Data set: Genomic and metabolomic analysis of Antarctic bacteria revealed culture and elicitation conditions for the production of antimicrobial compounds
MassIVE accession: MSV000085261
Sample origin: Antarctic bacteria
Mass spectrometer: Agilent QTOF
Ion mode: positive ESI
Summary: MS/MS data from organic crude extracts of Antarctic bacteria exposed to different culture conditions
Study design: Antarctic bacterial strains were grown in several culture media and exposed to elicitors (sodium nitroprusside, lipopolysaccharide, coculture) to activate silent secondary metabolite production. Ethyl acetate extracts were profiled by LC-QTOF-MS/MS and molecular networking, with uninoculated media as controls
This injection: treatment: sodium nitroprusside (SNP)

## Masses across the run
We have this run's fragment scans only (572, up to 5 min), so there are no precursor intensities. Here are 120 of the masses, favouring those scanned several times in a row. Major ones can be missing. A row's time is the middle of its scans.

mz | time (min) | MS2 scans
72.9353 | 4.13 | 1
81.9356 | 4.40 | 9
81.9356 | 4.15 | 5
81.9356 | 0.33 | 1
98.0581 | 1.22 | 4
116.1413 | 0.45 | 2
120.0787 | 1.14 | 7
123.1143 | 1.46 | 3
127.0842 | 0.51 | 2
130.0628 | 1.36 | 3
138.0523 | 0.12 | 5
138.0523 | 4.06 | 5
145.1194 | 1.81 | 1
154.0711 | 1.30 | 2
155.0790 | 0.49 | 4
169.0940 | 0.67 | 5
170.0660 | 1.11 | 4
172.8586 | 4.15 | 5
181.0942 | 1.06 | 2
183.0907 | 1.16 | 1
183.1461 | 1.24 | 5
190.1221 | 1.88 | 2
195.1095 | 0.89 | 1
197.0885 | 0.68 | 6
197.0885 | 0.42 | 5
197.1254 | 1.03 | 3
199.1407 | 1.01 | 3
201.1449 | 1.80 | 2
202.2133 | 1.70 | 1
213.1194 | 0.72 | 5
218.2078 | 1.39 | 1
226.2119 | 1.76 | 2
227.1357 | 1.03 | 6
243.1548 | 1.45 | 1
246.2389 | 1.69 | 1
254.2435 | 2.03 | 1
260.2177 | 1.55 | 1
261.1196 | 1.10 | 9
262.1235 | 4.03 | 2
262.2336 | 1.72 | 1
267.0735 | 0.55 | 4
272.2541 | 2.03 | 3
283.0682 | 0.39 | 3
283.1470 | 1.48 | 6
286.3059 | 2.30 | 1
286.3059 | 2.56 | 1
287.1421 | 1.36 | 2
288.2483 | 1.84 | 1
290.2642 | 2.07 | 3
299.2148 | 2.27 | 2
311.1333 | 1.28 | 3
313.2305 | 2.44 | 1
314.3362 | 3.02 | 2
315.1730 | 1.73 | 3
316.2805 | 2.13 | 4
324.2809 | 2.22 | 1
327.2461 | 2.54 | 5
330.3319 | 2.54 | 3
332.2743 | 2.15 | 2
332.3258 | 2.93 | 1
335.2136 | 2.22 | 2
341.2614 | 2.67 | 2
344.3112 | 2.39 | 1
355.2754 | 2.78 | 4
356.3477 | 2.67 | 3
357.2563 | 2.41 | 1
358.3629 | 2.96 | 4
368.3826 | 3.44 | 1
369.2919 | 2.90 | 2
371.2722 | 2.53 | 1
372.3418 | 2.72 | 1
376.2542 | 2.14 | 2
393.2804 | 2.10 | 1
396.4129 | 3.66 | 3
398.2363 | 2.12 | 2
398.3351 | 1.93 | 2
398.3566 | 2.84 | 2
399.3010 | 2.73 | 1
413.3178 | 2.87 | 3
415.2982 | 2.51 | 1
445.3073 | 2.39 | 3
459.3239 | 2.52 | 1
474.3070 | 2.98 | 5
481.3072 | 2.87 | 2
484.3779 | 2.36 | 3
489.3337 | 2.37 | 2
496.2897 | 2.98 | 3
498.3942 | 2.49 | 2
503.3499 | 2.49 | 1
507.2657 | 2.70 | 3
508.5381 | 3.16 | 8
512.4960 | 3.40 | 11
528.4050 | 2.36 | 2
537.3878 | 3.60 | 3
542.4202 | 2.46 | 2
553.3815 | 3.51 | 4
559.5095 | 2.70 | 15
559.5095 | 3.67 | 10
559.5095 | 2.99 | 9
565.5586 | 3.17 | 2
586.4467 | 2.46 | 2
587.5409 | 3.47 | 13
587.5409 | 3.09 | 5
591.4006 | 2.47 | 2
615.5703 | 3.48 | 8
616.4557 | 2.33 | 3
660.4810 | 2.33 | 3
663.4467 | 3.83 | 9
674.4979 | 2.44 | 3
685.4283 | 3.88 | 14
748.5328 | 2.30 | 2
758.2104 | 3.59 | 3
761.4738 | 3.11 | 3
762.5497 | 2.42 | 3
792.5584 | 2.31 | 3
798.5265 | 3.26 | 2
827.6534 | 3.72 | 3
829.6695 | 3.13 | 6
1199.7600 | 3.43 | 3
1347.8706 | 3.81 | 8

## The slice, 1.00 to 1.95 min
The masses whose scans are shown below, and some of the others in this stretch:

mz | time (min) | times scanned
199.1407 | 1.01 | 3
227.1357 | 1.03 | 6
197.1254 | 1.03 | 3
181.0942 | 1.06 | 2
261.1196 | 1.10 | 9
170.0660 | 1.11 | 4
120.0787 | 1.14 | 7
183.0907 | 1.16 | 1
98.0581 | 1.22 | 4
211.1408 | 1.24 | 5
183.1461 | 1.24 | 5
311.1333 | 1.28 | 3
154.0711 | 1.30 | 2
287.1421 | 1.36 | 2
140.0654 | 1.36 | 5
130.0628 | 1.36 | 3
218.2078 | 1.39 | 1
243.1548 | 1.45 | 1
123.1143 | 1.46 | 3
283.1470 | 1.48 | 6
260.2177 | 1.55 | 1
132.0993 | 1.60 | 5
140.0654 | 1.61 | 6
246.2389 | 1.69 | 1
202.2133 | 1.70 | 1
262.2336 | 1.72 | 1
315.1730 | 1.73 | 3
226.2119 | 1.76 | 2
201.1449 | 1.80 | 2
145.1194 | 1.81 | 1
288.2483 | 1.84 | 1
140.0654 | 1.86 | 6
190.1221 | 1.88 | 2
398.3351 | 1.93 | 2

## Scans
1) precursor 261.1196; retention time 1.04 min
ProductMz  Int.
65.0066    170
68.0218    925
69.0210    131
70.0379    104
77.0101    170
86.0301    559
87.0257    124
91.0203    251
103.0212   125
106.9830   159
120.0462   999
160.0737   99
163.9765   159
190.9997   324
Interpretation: Composition C14H17N2O3+; not identified further. This scan alone may not settle the call. Much of the strong signal is not assigned to this ion.

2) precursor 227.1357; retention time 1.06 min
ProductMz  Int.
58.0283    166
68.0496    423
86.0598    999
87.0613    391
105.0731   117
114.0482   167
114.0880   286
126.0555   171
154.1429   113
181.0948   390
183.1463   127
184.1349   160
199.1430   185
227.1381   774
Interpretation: Composition C11H19N2O3+; not identified further. This scan alone may not settle the call.
Assigned peaks: 227.1381: C11H19N2O3+ (precursor); 199.1430: C10H19N2O2+ (loss of CO); 181.0948: C9H13N2O2+ (loss of C2H6O); 126.0555: C6H8NO2+; 86.0598: C4H8NO+; 68.0496: C4H6N+; 58.0283: C2H4NO+
Ranked candidates for C11H18N2O3 [M+H]+: cyclo(L-Leu-L-4-Hyp), CC(C)CC1NC(=O)C2CC(O)CN2C1=O 0.08; cyclo(2-Hydroxy-Pro-Leu), CC(C)CC1NC(=O)C2(O)CCCN2C1=O 0.05; not listed 0.87

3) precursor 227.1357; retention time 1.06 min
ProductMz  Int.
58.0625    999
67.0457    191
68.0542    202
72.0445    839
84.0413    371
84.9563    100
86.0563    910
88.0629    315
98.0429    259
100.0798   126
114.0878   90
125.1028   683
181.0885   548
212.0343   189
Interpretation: Composition C11H19N2O3+; not identified further. This scan alone may not settle the call. Much of the strong signal is not assigned to this ion.

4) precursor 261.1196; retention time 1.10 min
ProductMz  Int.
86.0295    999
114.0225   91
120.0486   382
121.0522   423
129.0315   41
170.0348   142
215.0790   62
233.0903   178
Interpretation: Composition C14H17N2O3+; not identified further. This scan alone may not settle the call.

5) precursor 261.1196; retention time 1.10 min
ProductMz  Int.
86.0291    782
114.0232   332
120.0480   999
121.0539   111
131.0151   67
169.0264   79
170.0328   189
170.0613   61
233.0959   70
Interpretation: Tentative composition C14H17N2O3+. This scan alone may not settle the call. Much of the strong signal is not assigned to this ion.

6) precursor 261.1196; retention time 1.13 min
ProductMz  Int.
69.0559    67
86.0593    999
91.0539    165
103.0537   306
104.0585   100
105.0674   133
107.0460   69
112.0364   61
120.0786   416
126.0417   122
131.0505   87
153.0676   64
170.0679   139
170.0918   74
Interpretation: C14H17N2O3+; most likely C14H16N2O3 as [M+H]+. No structure assigned. This scan alone may not settle the call.
Assigned peaks: 107.0460: C2H7N2O3+; 103.0537: C8H7+; 91.0539: C7H7+; 86.0593: C4H8NO+

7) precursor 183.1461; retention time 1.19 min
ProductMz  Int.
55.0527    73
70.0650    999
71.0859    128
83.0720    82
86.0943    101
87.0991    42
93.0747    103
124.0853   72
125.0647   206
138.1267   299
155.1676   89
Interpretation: Low-mass fragments fit 71.0859 C5H11+, 55.0527 C4H7+.

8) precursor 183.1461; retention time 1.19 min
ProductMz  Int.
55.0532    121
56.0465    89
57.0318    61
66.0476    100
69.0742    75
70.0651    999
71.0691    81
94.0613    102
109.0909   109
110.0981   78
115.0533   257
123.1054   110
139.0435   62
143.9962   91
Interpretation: Low-mass fragments fit 57.0318 C3H5O+.

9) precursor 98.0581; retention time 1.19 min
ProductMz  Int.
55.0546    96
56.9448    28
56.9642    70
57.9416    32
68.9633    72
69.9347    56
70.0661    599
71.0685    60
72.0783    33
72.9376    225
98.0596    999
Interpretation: Unassigned.

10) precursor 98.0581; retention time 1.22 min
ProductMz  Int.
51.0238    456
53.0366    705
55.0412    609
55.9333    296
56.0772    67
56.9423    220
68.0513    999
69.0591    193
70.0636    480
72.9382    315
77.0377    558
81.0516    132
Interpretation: Precursor loses CO to 70.0636, CH3NO to 53.0366. Low-mass fragments fit 70.0636 C4H8N+.

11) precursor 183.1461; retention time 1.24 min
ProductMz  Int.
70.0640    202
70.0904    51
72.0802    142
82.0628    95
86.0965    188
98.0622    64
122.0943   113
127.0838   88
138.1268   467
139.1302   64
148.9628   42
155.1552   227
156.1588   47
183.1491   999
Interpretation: Precursor loses C4H8 to 127.0838. Low-mass fragments fit 86.0965 C5H12N+, 72.0802 C4H10N+, 70.0640 C4H8N+.

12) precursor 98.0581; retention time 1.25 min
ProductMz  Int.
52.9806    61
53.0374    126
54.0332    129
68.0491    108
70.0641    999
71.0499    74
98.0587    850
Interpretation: Precursor loses CO to 70.0641, CH3NO to 53.0374. Low-mass fragments fit 70.0641 C4H8N+, 54.0332 C3H4N+.

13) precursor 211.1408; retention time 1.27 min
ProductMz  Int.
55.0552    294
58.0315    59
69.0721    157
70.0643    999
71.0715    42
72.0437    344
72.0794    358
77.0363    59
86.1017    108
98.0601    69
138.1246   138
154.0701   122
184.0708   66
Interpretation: Low-mass fragments fit 72.0794 C4H10N+, 72.0437 C3H6NO+, 70.0643 C4H8N+, 55.0552 C4H7+.

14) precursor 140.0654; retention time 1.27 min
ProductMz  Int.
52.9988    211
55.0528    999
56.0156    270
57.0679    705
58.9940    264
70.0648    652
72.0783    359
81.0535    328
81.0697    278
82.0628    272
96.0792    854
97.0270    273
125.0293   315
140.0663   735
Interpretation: Low-mass fragments fit 81.0697 C6H9+, 55.0528 C4H7+.

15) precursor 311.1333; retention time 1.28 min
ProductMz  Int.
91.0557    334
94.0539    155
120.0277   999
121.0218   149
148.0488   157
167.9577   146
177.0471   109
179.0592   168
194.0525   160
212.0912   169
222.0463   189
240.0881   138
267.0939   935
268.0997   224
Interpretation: No confident match or formula.

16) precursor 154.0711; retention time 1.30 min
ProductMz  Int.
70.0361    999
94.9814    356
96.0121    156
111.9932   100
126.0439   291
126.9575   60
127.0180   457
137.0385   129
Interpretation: Tentative composition C5H8N5O+. This scan alone may not settle the call.

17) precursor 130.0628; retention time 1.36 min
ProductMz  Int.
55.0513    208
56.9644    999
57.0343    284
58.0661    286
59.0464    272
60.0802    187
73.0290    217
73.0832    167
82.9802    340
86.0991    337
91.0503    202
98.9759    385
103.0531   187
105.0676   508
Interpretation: Precursor loses HCN to 103.0531. Low-mass fragments fit 73.0290 C3H5O2+, 58.0661 C3H8N+, 57.0343 C3H5O+.

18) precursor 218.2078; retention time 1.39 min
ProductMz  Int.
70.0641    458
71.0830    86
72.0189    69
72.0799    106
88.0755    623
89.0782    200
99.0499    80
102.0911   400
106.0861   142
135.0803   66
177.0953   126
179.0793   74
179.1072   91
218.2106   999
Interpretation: Unknown.

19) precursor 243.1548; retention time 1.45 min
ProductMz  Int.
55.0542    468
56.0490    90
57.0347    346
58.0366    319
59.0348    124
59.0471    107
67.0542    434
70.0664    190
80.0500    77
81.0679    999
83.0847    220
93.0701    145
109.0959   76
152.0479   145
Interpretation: Low-mass fragments fit 93.0701 C7H9+, 80.0500 C5H6N+, 70.0664 C4H8N+, 67.0542 C5H7+, 57.0347 C3H5O+, 55.0542 C4H7+.

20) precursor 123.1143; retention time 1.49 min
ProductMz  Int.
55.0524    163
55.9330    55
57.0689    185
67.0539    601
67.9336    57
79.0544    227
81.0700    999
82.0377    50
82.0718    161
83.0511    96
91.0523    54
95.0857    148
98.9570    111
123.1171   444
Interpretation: Precursor loses C5H8 to 55.0524. Low-mass fragments fit 57.0689 C4H9+, 55.0524 C4H7+.

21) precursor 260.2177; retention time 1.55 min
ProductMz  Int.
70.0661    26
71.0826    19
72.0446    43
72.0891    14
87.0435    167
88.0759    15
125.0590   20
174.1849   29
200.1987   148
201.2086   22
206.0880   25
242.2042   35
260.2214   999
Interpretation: Precursor loses C2H4O2 to 200.1987. Low-mass fragments fit 70.0661 C4H8N+.

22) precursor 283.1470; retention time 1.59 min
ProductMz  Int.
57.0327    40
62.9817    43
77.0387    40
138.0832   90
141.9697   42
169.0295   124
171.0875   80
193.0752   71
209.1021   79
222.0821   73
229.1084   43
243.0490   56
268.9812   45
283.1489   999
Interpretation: Low-mass fragments fit 77.0387 C6H5+, 57.0327 C3H5O+.

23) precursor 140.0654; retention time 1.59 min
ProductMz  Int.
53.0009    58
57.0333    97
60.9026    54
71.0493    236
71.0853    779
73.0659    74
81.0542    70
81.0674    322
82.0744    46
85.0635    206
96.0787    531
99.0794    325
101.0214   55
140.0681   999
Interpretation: No confident match or formula.

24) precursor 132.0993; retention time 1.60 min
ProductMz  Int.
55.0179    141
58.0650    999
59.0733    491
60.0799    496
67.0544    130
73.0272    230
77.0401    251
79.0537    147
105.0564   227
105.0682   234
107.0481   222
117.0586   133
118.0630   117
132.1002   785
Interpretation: C6H14NO2+; most likely C6H13NO2 as [M+H]+. No structure assigned.
Assigned peaks: 132.1002: C6H14NO2+ (precursor); 79.0537: C6H7+ (loss of 2 H2O + NH3); 73.0272: C3H5O2+ (loss of C3H9N); 67.0544: C5H7+; 60.0799: C3H10N+ (loss of C3H4O2); 58.0650: C3H8N+ (loss of C3H6O2); 55.0179: C3H3O+
Ranked candidates for C6H13NO2 [M+H]+: Alanine betaine, CC(C(=O)[O-])[N+](C)(C)C 0.10; not listed 0.90

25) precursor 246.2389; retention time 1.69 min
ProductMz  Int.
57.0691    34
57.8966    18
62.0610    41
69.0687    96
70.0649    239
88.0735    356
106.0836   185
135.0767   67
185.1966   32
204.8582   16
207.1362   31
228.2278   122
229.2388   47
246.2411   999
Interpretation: Precursor loses H2O to 228.2278.

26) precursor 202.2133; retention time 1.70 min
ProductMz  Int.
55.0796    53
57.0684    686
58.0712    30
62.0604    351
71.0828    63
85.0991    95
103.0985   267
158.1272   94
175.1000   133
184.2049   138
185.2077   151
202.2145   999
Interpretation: Low-mass fragments fit 57.0684 C4H9+.

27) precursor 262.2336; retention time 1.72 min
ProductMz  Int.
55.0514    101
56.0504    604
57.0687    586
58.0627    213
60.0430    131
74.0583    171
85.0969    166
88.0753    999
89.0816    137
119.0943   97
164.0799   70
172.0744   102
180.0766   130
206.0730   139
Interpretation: Low-mass fragments fit 74.0583 C3H8NO+, 60.0430 C2H6NO+, 57.0687 C4H9+, 56.0504 C3H6N+.

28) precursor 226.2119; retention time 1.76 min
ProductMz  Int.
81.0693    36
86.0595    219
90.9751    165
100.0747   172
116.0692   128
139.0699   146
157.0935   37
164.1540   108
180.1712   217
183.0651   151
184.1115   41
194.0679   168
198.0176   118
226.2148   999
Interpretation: Precursor loses C2H6O to 180.1712.

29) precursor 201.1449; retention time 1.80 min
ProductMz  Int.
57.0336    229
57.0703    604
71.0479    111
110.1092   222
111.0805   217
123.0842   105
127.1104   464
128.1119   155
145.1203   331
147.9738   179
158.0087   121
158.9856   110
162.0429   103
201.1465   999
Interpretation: Not annotated.

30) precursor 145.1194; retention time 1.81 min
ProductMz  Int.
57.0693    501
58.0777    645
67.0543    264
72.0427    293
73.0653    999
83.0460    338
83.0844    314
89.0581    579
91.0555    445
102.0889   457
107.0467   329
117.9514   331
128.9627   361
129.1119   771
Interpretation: The ion at 73.0653 would be the monomer if this is a proton-bound dimer. Precursor loses C4H8 to 89.0581. Low-mass fragments fit 89.0581 C4H9O2+, 83.0844 C6H11+, 72.0427 C3H6NO+.

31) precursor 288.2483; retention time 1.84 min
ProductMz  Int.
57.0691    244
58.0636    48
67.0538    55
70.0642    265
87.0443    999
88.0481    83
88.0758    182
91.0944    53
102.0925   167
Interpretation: Low-mass fragments fit 88.0758 C4H10NO+, 87.0443 C4H7O2+, 70.0642 C4H8N+, 57.0691 C4H9+.

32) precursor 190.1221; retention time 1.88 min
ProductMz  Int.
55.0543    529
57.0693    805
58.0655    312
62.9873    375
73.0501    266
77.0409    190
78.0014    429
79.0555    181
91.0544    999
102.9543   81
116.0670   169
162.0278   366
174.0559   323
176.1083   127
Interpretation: Tentative composition C12H16NO+.
Assigned peaks: 91.0544: C7H7+ (loss of C5H9NO); 79.0555: C6H7+; 58.0655: C3H8N+; 57.0693: C4H9+; 55.0543: C4H7+
Ranked candidates for C12H15NO [M+H]+: N-cyclobutyl-2-phenylacetamide, O=C(Cc1ccccc1)NC1CCC1 0.13; N-but-3-enyl-2-phenylacetamide, C=CCCNC(=O)Cc1ccccc1 0.06; not listed 0.81

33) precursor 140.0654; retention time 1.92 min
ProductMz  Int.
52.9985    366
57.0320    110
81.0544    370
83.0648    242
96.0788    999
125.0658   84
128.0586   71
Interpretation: Tentative composition C5H11NNaO2+.
Assigned peaks: 96.0788: C4H11NNa+ (loss of CO2); 57.0320: C3H5O+ (loss of C2H6NNaO); 52.9985: CH2NaO+ (loss of C4H9NO)
Ranked candidates for C5H11NO2 [M+Na]+: Isovaline, CCC(C)(N)C(=O)O 0.13; not listed 0.87

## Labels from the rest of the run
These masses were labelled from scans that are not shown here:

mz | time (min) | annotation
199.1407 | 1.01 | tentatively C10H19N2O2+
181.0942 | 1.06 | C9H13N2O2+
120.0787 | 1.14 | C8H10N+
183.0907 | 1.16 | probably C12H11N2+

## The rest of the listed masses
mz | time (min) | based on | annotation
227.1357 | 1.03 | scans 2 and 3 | probably C11H19N2O3+
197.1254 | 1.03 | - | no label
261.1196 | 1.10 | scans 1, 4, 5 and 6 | probably C14H16N2O3 [M+H]+
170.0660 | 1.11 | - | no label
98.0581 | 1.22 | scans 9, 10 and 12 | no label
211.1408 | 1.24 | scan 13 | no label
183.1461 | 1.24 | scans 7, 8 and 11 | no label
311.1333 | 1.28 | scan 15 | no label
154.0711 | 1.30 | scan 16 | tentatively C5H8N5O+
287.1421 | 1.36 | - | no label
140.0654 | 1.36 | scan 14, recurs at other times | no label (perhaps background, or a peak's tail)
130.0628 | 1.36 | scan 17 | no label
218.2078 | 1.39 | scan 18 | no label
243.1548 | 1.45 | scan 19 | no label
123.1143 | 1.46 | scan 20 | no label
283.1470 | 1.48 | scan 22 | no label
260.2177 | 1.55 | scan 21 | no label
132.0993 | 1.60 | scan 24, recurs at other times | probably C6H13NO2 [M+H]+ (perhaps background, or a peak's tail)
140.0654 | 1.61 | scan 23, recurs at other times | no label (perhaps background, or a peak's tail)
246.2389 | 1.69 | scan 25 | no label
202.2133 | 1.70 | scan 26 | no label
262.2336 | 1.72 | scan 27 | no label
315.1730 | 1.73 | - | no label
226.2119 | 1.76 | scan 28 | no label
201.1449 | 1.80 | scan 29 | no label
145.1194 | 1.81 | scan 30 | no label
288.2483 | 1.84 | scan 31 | no label
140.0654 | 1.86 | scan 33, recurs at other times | tentatively C5H11NNaO2+ (perhaps background, or a peak's tail)
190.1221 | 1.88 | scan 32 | tentatively C12H16NO+
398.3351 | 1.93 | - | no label